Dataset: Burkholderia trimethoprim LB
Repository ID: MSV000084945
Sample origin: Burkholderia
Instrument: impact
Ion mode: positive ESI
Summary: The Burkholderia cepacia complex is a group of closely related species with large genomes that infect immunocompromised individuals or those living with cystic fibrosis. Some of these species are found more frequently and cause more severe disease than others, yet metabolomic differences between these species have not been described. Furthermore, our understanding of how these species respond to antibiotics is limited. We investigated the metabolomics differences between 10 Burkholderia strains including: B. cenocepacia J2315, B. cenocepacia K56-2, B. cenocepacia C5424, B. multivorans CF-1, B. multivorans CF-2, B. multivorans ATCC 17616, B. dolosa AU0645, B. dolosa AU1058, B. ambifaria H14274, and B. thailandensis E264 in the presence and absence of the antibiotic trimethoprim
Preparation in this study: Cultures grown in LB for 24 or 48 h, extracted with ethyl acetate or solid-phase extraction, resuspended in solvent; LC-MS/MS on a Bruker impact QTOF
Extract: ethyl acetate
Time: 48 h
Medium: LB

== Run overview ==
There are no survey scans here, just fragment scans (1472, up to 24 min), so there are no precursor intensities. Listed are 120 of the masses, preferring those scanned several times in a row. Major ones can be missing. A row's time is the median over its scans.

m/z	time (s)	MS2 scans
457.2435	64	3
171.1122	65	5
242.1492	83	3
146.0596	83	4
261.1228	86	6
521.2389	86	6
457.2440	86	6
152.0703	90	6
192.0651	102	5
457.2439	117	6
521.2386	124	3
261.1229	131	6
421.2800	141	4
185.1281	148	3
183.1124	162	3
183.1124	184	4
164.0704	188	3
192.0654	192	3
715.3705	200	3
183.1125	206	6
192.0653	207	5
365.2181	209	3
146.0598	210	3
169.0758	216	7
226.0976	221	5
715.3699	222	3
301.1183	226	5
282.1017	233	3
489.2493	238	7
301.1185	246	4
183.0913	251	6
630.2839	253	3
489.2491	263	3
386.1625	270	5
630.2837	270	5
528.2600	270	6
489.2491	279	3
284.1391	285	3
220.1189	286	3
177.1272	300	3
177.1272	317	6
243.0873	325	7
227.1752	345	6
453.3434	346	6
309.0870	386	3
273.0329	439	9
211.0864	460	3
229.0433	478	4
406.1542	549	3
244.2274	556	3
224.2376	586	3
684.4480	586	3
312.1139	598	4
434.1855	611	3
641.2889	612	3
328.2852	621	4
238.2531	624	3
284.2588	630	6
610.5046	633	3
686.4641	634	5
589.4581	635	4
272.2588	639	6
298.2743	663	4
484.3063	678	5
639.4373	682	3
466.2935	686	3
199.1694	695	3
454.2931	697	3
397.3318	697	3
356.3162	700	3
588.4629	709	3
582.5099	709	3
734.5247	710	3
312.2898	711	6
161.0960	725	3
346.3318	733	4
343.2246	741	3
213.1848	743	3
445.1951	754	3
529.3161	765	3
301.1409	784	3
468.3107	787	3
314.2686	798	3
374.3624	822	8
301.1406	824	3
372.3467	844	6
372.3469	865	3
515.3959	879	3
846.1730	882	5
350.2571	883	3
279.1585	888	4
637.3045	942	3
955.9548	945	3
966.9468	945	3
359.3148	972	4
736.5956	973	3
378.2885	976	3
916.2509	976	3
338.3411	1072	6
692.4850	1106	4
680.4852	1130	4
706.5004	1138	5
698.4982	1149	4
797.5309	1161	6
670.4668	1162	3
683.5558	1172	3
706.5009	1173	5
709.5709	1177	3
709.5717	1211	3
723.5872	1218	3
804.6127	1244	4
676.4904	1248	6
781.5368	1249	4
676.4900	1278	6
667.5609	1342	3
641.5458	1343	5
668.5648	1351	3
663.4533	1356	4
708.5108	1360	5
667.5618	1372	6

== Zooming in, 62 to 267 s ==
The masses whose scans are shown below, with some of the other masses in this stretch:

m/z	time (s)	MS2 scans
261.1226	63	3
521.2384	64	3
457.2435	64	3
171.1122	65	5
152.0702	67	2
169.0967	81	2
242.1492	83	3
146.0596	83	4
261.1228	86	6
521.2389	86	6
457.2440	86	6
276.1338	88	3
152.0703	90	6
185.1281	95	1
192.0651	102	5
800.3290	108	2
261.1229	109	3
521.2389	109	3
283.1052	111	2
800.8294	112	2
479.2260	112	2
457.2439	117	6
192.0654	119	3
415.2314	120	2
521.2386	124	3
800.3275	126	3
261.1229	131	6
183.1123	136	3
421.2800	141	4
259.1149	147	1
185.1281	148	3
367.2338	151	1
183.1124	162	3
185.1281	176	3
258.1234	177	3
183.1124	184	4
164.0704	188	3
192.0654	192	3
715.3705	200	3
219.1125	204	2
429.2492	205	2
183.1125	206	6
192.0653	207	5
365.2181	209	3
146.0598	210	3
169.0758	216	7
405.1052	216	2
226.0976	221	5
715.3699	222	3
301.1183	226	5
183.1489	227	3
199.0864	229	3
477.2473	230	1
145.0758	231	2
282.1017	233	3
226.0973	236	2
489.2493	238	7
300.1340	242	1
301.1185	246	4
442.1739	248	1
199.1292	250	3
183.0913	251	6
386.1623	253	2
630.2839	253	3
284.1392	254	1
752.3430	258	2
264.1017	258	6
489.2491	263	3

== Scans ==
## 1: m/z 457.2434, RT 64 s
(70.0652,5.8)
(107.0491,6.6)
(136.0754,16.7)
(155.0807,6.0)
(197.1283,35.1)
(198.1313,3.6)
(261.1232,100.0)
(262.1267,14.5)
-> Tentatively Mabetailiamide, CC(C)C1NC(=O)C2CCCN2C(=O)C(Cc2ccc(O)cc2)NC(=O)C2CCCN2C1=O or a related isomer (C24H32N4O5, [M+H]+). Likely class: Carboxylic acids and derivatives.
Peaks: 261.1232 C14H17N2O3+ (loss of C10H16N2O2); 197.1283 C10H17N2O2+; 155.0807 C7H11N2O2+; 136.0754 C8H10NO+; 107.0491 C7H7O+; 70.0652 C4H8N+

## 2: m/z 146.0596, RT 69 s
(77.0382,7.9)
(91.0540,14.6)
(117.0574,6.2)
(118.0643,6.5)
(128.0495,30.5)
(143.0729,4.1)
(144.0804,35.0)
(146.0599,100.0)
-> Composition C9H8NO+; not identified further.
Peaks: 146.0599 C9H8NO+ (precursor); 128.0495 C9H6N+ (loss of H2O); 118.0643 C8H8N+ (loss of CO); 117.0574 C8H7N+•; 91.0540 C7H7+ (loss of C2HNO); 77.0382 C6H5+ (loss of C3H3NO)

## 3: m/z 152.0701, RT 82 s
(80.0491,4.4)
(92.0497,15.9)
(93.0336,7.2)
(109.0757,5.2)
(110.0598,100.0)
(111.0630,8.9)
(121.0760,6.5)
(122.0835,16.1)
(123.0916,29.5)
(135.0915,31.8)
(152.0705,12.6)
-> Tentatively Acetaminophen, CC(=O)Nc1ccc(O)cc1 (C8H9NO2, [M+H]+). This scan alone may not settle the call.
Ranked candidates for C8H9NO2 [M+H]+: Acetaminophen, CC(=O)Nc1ccc(O)cc1, p=0.52; 1-(3-amino-4-hydroxyphenyl)ethanone, CC(=O)c1ccc(O)c(N)c1, p=0.04; 2-Acetamidophenol, CC(=O)Nc1ccccc1O, p=0.03; none of these, p=0.41
Peaks: 152.0705 C8H10NO2+ (precursor); 110.0598 C6H8NO+ (loss of C2H2O); 93.0336 C6H5O+ (loss of C2H5NO); 92.0497 C6H6N+ (loss of C2H4O2); 80.0491 C5H6N+ (loss of C3H4O2)

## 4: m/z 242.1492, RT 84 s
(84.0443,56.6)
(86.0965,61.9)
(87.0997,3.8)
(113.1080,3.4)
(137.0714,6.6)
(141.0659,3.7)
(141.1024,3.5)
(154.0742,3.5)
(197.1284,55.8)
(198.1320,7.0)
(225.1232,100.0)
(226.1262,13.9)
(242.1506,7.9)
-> Tentatively CC(C)CC1NC(=O)C(CCC(N)=O)NC1=O or a related isomer (C11H19N3O3, [M+H]+). Likely class: Carboxylic acids and derivatives.
Peaks: 242.1506 C11H20N3O3+ (precursor); 225.1232 C11H17N2O3+ (loss of NH3); 197.1284 C10H17N2O2+ (loss of CH3NO); 137.0714 C7H9N2O+ (loss of C4H11NO2); 86.0965 C5H12N+ (loss of C6H8N2O3); 84.0443 C4H6NO+ (loss of C7H14N2O2)

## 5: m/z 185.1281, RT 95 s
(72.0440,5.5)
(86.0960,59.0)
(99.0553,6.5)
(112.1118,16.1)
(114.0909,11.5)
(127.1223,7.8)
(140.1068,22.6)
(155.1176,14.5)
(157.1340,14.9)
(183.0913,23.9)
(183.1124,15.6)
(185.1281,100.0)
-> Ion formula probably C9H17N2O2+.
Ranked candidates for C9H16N2O2 [M+H]+: 3-methyl-6-(2-methylpropyl)piperazine-2,5-dione, CC(C)CC1NC(=O)C(C)NC1=O, p=0.32; 3-[(2S)-Butan-2-yl]-6-methylpiperazine-2,5-dione, CCC(C)C1NC(=O)C(C)NC1=O, p=0.08; none of these, p=0.60
Peaks: 185.1281 C9H17N2O2+ (precursor); 157.1340 C8H17N2O+ (loss of CO); 155.1176 C8H15N2O+ (loss of CH2O); 140.1068 C8H14NO+ (loss of CH3NO); 127.1223 C7H15N2+ (loss of C2H2O2); 114.0909 C6H12NO+ (loss of C3H5NO); 112.1118 C7H14N+ (loss of C2H3NO2); 99.0553 C4H7N2O+ (loss of C5H10O); 86.0960 C5H12N+ (loss of C4H5NO2); 72.0440 C3H6NO+ (loss of C6H11NO)

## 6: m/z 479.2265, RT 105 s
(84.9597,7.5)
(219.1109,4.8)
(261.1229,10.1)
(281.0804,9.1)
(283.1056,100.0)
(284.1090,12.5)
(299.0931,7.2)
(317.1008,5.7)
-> Tentatively Mabetailiamide, CC(C)C1NC(=O)C2CCCN2C(=O)C(Cc2ccc(O)cc2)NC(=O)C2CCCN2C1=O or a related isomer (C24H32N4O5, [M+Na]+). Likely class: Carboxylic acids and derivatives. Another ion of the same compound would help confirm this.
Peaks: 317.1008 C16H14N4NaO2+ (loss of C8H18O3); 299.0931 C17H15O5+ (loss of C7H17N4Na); 281.0804 C17H13O4+ (loss of C7H19N4NaO); 219.1109 C10H16N2NaO2+

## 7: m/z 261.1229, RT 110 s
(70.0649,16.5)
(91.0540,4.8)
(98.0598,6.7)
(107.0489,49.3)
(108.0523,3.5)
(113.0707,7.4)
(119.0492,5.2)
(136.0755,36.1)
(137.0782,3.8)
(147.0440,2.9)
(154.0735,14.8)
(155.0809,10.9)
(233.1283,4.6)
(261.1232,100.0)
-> [M+H]+, C14H16N2O3, C1CCN2C(=O)C(Cc3ccc(O)cc3)N=C(O)C12, cyclo(tyrosyl-prolyl) [level 2].
Peaks: 261.1232 C14H17N2O3+ (precursor); 233.1283 C13H17N2O2+ (loss of CO); 155.0809 C7H11N2O2+ (*C1N=C(O)C2CCCN2C1=O); 154.0735 C7H10N2O2+•; 147.0440 C9H7O2+ (loss of C5H10N2O); 136.0755 C8H10NO+ tyrosine immonium; 119.0492 C8H7O+ (loss of C6H10N2O2); 113.0707 C5H9N2O+ (loss of C9H8O2); 107.0489 C7H7O+ hydroxybenzyl; 98.0598 C5H8NO+ (loss of C9H9NO2); 91.0540 C7H7+ benzyl/tropylium; 70.0649 C4H8N+ pyrrolinium (proline/pyrrolidine immonium)

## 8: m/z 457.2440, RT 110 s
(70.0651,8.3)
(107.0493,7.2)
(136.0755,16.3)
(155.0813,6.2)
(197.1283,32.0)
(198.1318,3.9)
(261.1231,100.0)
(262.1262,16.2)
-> Comes out with scan 6, and the two masses fit one molecule, C24H32N4O5, as [M+Na]+ there and [M+H]+ here. Tentatively Mabetailiamide, CC(C)C1NC(=O)C2CCCN2C(=O)C(Cc2ccc(O)cc2)NC(=O)C2CCCN2C1=O or a related isomer (C24H32N4O5, [M+H]+).
Peaks: 261.1231 C14H17N2O3+ (loss of C10H16N2O2); 197.1283 C10H17N2O2+; 155.0813 C7H11N2O2+; 136.0755 C8H10NO+; 107.0493 C7H7O+; 70.0651 C4H8N+

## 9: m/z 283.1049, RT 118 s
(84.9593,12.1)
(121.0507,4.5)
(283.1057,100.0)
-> Comes out with scan 7, and together they fit one molecule, C14H16N2O3, as [M+H]+ there and [M+Na]+ here. That would make the ion C14H16N2NaO3+.

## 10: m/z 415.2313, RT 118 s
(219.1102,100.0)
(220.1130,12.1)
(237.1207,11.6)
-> Ion formula probably C20H32N4NaO4+.
Peaks: 237.1207 C10H18N2NaO3+ (loss of C10H14N2O); 219.1102 C10H16N2NaO2+ (loss of C10H16N2O2)

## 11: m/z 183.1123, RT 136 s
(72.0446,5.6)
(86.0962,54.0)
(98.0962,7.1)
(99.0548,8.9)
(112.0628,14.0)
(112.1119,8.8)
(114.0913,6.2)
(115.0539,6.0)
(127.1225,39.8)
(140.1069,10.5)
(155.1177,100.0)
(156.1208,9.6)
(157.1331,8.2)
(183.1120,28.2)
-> Ion C9H15N2O2+, likely [M+H]+ of C9H14N2O2; structure open. This scan alone may not settle the call.
Peaks: 183.1120 C9H15N2O2+ (precursor); 155.1177 C8H15N2O+ (loss of CO); 140.1069 C8H14NO+ (loss of HNCO); 127.1225 C7H15N2+ (loss of C2O2); 114.0913 C6H12NO+ (loss of C3H3NO); 112.1119 C7H14N+ (loss of C2HNO2); 99.0548 C4H7N2O+ (loss of C5H8O); 98.0962 C6H12N+ (loss of C3H3NO2); 86.0962 C5H12N+ (loss of C4H3NO2); 72.0446 C3H6NO+ (loss of C6H9NO)

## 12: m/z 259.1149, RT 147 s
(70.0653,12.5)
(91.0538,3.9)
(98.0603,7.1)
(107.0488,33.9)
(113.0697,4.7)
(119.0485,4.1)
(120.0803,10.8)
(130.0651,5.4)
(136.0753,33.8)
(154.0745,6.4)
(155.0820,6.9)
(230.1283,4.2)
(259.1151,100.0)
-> Small ions: 130.0651 C9H8N+, 120.0803 C8H10N+, 91.0538 C7H7+, 70.0653 C4H8N+. Formula: undetermined. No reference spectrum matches.

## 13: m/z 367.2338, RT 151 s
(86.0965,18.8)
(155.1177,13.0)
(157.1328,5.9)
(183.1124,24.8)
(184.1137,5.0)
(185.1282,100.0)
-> Ion formula probably C18H31N4O4+. Another ion of the same compound would help confirm this.
Peaks: 185.1282 C9H17N2O2+ (loss of C9H14N2O2); 183.1124 C9H15N2O2+ (loss of C9H16N2O2); 157.1328 C8H17N2O+; 155.1177 C8H15N2O+; 86.0965 C5H12N+

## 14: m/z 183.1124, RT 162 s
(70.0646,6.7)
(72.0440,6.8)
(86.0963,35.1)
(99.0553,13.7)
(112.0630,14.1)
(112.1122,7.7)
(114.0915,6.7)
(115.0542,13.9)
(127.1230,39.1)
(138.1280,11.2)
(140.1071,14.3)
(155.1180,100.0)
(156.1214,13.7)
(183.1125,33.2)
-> Ion C9H15N2O2+, likely [M+H]+ of C9H14N2O2; structure open.
Ranked candidates for C9H14N2O2 [M+H]+: Cyclo(dehydroala-Leu), C=C1NC(=O)C(CC(C)C)NC1=O, p=0.25; Brevibactin B, CC=C1NC(=O)C(C(C)C)NC1=O, p=0.04; none of these, p=0.71
Peaks: 183.1125 C9H15N2O2+ (precursor); 155.1180 C8H15N2O+ (loss of CO); 140.1071 C8H14NO+ (loss of HNCO); 127.1230 C7H15N2+ (loss of C2O2); 114.0915 C6H12NO+ (loss of C3H3NO); 112.1122 C7H14N+ (loss of C2HNO2); 99.0553 C4H7N2O+ (loss of C5H8O); 86.0963 C5H12N+ (loss of C4H3NO2); 72.0440 C3H6NO+ (loss of C6H9NO); 70.0646 C4H8N+ (loss of C5H7NO2)

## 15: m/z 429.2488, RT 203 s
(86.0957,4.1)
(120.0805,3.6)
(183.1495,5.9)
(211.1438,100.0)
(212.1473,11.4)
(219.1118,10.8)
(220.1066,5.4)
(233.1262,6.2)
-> Ion formula probably C23H33N4O4+. This spectrum alone may not be enough to confirm it.
Peaks: 220.1066 C11H14N3O2+; 219.1118 C12H15N2O2+; 211.1438 C11H19N2O2+; 183.1495 C10H19N2O+; 86.0957 C5H12N+

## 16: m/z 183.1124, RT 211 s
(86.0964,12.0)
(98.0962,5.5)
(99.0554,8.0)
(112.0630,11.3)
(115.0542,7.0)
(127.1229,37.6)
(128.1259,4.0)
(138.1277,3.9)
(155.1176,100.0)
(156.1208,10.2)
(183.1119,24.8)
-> Ion C9H15N2O2+, likely [M+H]+ of C9H14N2O2; structure open.
Ranked candidates for C9H14N2O2 [M+H]+: Cyclo(dehydroala-Leu), C=C1NC(=O)C(CC(C)C)NC1=O, p=0.25; Brevibactin B, CC=C1NC(=O)C(C(C)C)NC1=O, p=0.04; none of these, p=0.71
Peaks: 183.1119 C9H15N2O2+ (precursor); 155.1176 C8H15N2O+ (loss of CO); 127.1229 C7H15N2+ (loss of C2O2); 99.0554 C4H7N2O+ (loss of C5H8O); 98.0962 C6H12N+ (loss of C3H3NO2); 86.0964 C5H12N+ (loss of C4H3NO2)

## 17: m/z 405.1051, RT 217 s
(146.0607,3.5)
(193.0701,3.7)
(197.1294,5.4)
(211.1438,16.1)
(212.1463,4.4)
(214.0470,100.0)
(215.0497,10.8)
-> Reads as metal adduct ion.

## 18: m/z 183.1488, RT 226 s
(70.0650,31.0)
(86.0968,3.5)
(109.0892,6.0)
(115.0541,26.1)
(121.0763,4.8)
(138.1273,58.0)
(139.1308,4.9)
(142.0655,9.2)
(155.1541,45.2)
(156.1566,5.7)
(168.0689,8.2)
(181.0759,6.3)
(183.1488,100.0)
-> Ion formula probably C10H19N2O+.
Peaks: 183.1488 C10H19N2O+ (precursor); 155.1541 C9H19N2+ (loss of CO); 138.1273 C9H16N+ (loss of CH3NO); 121.0763 C7H9N2+; 86.0968 C5H12N+ (loss of C5H7NO); 70.0650 C4H8N+ (loss of C6H11NO)

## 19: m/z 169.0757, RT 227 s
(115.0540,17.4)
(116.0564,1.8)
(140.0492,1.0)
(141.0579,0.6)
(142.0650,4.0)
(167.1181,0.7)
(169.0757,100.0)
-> Tentatively Norharman, c1ccc2c(c1)[nH]c1cnccc12 (C11H8N2, [M+H]+). Likely class: Indoles and derivatives.
Ranked candidates for C11H8N2 [M+H]+: Norharman, c1ccc2c(c1)[nH]c1cnccc12, p=0.54; 5-Carboline, c1ccc2c(c1)[nH]c1ccncc12, p=0.04; none of these, p=0.42
Peaks: 169.0757 C11H9N2+ (precursor); 142.0650 C10H8N+ (loss of HCN); 140.0492 C10H6N+ (loss of CH3N); 115.0540 C9H7+ (loss of C2H2N2)

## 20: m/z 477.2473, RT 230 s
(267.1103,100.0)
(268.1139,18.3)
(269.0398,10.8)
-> Ion C22H38KN4O5+, likely [M+K]+ of C22H38N4O5; structure open. Another ion of the same compound would help confirm this.
Peaks: 269.0398 C8H12KN3O5+•

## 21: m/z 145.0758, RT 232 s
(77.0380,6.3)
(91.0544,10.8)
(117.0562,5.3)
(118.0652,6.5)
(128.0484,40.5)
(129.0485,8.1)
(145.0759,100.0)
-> Tentatively 4-Aminoquinoline, Nc1ccnc2ccccc12 (C9H8N2, [M+H]+). Likely class: Quinolines and derivatives.
Ranked candidates for C9H8N2 [M+H]+: 4-Aminoquinoline, Nc1ccnc2ccccc12, p=0.58; 2-aminoquinoline, Nc1ccc2ccccc2n1, p=0.15; none of these, p=0.27
Peaks: 145.0759 C9H9N2+ (precursor); 128.0484 C9H6N+ (loss of NH3); 118.0652 C8H8N+ (loss of HCN); 117.0562 C8H7N+•; 91.0544 C7H7+ (loss of C2H2N2); 77.0380 C6H5+ (loss of C3H4N2)

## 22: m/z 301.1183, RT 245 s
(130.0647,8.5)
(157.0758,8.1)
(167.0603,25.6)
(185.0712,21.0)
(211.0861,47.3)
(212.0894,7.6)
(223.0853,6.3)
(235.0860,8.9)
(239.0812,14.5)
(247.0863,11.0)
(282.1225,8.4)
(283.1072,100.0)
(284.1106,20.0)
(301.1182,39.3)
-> Tentatively 3,4,5-trihydroxy-1-(9H-pyrido[3,4-b]indol-1-yl)pentan-1-one, O=C(CC(O)C(O)CO)c1nccc2c1[nH]c1ccccc12 (C16H16N2O4, [M+H]+).
Ranked candidates for C16H16N2O4 [M+H]+: 3,4,5-trihydroxy-1-(9H-pyrido[3,4-b]indol-1-yl)pentan-1-one, O=C(CC(O)C(O)CO)c1nccc2c1[nH]c1ccccc12, p=0.55; 3,4,5-trihydroxy-2-(9H-pyrido[3,4-b]indol-1-yl)pentanal, O=CC(c1nccc2c1[nH]c1ccccc12)C(O)C(O)CO, p=0.04; none of these, p=0.41
Peaks: 301.1182 C16H17N2O4+ (precursor); 283.1072 C16H15N2O3+ (loss of H2O); 247.0863 C16H11N2O+ (loss of 3 H2O); 239.0812 C14H11N2O2+ (loss of C2H6O2); 235.0860 C15H11N2O+; 223.0853 C14H11N2O+ (loss of C2H6O3); 211.0861 C13H11N2O+ (loss of C3H6O3); 185.0712 C11H9N2O+ (loss of C5H8O3); 167.0603 C11H7N2+ (loss of C5H10O4); 157.0758 C10H9N2+ (loss of C6H8O4); 130.0647 C9H8N+ (loss of C7H9NO4)

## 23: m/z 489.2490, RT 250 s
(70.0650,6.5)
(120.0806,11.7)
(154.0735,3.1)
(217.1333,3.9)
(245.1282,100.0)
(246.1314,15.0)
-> Composition C28H33N4O4+; not identified further. Likely class: Carboxylic acids and derivatives.
Peaks: 245.1282 C14H17N2O2+; 120.0806 C8H10N+; 70.0650 C4H8N+

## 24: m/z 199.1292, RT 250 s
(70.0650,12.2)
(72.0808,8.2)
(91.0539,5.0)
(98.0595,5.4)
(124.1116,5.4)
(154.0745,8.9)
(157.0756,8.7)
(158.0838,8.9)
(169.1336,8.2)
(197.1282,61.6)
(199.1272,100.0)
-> Small ions: 124.1116 C8H14N+. Formula: undetermined. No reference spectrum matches.

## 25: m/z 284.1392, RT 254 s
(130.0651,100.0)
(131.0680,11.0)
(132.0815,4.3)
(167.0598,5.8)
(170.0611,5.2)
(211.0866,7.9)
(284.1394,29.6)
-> [M+H]+ of C16H17N3O2: cyclo(L-Trp-L-Pro), O=C1NC(Cc2c[nH]c3ccccc23)C(=O)N2CCCC12, or an isomer much like it. Likely class: Carboxylic acids and derivatives.
Peaks: 284.1394 C16H18N3O2+ (precursor); 211.0866 C13H11N2O+ (loss of C3H7NO); 170.0611 C11H8NO+ (loss of C5H10N2O); 167.0598 C11H7N2+ (loss of C5H11NO2); 132.0815 C9H10N+ (loss of C7H8N2O2); 130.0651 C9H8N+ (loss of C7H10N2O2)

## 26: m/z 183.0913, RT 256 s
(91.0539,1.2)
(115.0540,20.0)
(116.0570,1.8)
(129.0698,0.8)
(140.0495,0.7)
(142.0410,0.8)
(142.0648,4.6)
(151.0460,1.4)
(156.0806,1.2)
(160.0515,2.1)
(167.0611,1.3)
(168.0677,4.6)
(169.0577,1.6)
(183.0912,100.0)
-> Best structure, with high confidence: Harman, Cc1nccc2c1[nH]c1ccccc12 (C12H10N2, [M+H]+). Likely class: Harmala alkaloids.
Ranked candidates for C12H10N2 [M+H]+: Harman, Cc1nccc2c1[nH]c1ccccc12, p=0.92; none of these, p=0.08
Peaks: 183.0912 C12H11N2+ (precursor); 168.0677 C11H8N2+•; 167.0611 C11H7N2+ (loss of CH4); 156.0806 C11H10N+ (loss of HCN); 142.0648 C10H8N+ (loss of C2H3N); 129.0698 C10H9+ (loss of C2H2N2); 115.0540 C9H7+ (loss of C3H4N2); 91.0539 C7H7+ (loss of C5H4N2)

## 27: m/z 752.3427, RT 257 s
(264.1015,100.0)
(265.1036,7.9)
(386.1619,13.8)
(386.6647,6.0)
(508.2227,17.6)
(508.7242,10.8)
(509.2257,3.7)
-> Ion C35H51N7NaO8S+, likely [M+Na]+ of C35H51N7O8S; structure open. Another ion of the same compound would help confirm this.

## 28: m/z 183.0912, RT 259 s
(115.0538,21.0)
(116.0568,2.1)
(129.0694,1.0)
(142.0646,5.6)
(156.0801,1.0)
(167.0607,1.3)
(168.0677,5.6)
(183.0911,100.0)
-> Neutral formula C12H10N2 ([M+H]+); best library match Harman, SMILES Cc1nccc2c1[nH]c1ccccc12.
Peaks: 183.0911 C12H11N2+ (precursor); 168.0677 C11H8N2+•; 167.0607 C11H7N2+ (loss of CH4); 156.0801 C11H10N+ (loss of HCN); 142.0646 C10H8N+ (loss of C2H3N); 129.0694 C10H9+ (loss of C2H2N2); 115.0538 C9H7+ (loss of C3H4N2)

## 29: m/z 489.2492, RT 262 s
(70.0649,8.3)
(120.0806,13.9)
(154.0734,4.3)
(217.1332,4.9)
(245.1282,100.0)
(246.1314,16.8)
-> Composition C28H33N4O4+; not identified further. Likely class: Carboxylic acids and derivatives.
Peaks: 245.1282 C14H17N2O2+; 217.1332 C13H17N2O+; 120.0806 C8H10N+; 70.0649 C4H8N+

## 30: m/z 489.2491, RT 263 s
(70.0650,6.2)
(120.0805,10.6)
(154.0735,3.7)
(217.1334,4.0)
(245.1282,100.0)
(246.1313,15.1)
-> Composition C28H33N4O4+; not identified further. Likely class: Carboxylic acids and derivatives.
Peaks: 245.1282 C14H17N2O2+; 120.0805 C8H10N+; 70.0650 C4H8N+

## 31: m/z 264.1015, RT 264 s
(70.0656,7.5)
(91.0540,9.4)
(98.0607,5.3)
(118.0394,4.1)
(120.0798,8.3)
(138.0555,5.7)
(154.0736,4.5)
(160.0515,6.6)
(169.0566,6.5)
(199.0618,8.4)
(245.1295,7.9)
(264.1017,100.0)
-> Ion formula probably C17H14NO2+. This scan alone may not settle the call.

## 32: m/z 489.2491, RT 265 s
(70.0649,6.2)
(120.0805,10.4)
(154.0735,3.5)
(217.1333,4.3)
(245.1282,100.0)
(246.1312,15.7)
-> Composition C28H33N4O4+; not identified further. Likely class: Carboxylic acids and derivatives.
Peaks: 245.1282 C14H17N2O2+; 217.1333 C13H17N2O+; 120.0805 C8H10N+; 70.0649 C4H8N+

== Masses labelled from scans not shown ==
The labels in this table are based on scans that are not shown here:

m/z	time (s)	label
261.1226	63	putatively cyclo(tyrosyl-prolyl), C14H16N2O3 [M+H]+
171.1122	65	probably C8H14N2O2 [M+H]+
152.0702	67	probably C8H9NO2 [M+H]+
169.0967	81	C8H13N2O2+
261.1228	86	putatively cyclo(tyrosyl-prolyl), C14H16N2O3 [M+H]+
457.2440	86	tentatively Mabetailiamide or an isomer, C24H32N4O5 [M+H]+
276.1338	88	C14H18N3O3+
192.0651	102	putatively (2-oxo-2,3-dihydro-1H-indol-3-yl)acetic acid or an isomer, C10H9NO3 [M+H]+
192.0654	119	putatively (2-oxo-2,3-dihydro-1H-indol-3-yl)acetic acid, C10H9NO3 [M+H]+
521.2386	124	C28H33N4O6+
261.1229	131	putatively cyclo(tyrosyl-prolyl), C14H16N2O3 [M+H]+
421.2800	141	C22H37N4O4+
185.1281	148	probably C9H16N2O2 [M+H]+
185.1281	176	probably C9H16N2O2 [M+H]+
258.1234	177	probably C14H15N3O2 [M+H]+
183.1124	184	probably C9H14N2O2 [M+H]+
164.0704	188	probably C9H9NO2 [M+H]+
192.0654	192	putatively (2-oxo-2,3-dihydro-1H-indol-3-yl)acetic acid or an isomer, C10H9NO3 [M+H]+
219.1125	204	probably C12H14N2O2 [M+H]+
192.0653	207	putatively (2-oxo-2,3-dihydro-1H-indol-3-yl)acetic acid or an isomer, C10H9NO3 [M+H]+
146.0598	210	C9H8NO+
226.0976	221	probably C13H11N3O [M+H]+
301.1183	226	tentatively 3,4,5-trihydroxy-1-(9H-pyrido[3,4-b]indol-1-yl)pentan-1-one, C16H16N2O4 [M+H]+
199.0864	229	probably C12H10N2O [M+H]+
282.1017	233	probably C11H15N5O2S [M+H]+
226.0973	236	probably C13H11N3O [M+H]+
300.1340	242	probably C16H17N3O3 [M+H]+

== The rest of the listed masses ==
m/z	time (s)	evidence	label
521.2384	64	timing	probably [2M+H]+ of the molecule that gives 261.1226 (putatively cyclo(tyrosyl-prolyl))
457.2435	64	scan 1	tentatively Mabetailiamide or an isomer, C24H32N4O5 [M+H]+
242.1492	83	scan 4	tentatively CC(C)CC1NC(=O)C(CCC(N)=O)NC1=O or an isomer, C11H19N3O3 [M+H]+
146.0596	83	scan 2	C9H8NO+
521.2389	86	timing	probably [2M+H]+ of the molecule that gives 261.1228 (putatively cyclo(tyrosyl-prolyl))
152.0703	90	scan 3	tentatively Acetaminophen, C8H9NO2 [M+H]+
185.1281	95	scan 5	tentatively C9H17N2O2+
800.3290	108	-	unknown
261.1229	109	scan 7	putatively cyclo(tyrosyl-prolyl), C14H16N2O3 [M+H]+
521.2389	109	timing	probably [2M+H]+ of the molecule that gives 261.1229 (putatively cyclo(tyrosyl-prolyl))
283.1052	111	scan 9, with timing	probably [M+Na]+ of the molecule that gives 261.1229 (putatively cyclo(tyrosyl-prolyl))
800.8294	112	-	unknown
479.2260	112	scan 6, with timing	probably [M+Na]+ of the molecule that gives 457.2439 (tentatively Mabetailiamide or an isomer)
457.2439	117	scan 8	tentatively Mabetailiamide or an isomer, C24H32N4O5 [M+H]+
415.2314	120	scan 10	tentatively C20H32N4NaO4+
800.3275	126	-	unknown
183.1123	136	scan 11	probably C9H14N2O2 [M+H]+
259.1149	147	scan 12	unknown
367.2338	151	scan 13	tentatively C18H31N4O4+
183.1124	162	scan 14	probably C9H14N2O2 [M+H]+
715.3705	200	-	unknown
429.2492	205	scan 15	tentatively C23H33N4O4+
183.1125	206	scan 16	probably C9H14N2O2 [M+H]+
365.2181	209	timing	probably [2M+H]+ of the molecule that gives 183.1125 (C9H14N2O2)
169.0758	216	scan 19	tentatively Norharman, C11H8N2 [M+H]+
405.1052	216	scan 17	probably a metal adduct ion
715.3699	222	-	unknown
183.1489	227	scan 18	tentatively C10H19N2O+
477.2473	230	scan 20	probably C22H38N4O5 [M+K]+
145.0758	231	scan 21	tentatively 4-Aminoquinoline, C9H8N2 [M+H]+
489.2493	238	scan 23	C28H33N4O4+
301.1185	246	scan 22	tentatively 3,4,5-trihydroxy-1-(9H-pyrido[3,4-b]indol-1-yl)pentan-1-one, C16H16N2O4 [M+H]+
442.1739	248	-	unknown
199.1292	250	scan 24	unknown
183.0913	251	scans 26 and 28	Harman, C12H10N2 [M+H]+
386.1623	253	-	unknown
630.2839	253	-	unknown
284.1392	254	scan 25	cyclo(L-Trp-L-Pro) or an isomer, C16H17N3O2 [M+H]+
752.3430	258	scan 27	probably C35H51N7O8S [M+Na]+
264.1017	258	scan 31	tentatively C17H14NO2+
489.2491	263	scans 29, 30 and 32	C28H33N4O4+

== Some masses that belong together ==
- At 63 s, 2 masses probably come from one molecule, putatively cyclo(tyrosyl-prolyl) (C14H16N2O3): 261.1226 [M+H]+ and 521.2384 [2M+H]+.
- At 86 s, 2 masses probably come from one molecule, putatively cyclo(tyrosyl-prolyl) (C14H16N2O3): 261.1228 [M+H]+ and 521.2389 [2M+H]+.
- At 109 s, 3 masses probably come from one molecule, putatively cyclo(tyrosyl-prolyl) (C14H16N2O3): 261.1229 [M+H]+, 283.1052 [M+Na]+ and 521.2389 [2M+H]+.
- At 117 s, 2 masses probably come from one molecule, tentatively Mabetailiamide or an isomer (C24H32N4O5): 457.2439 [M+H]+ and 479.2260 [M+Na]+.
- At 206 s, 2 masses probably come from one molecule, C9H14N2O2: 183.1125 [M+H]+ and 365.2181 [2M+H]+.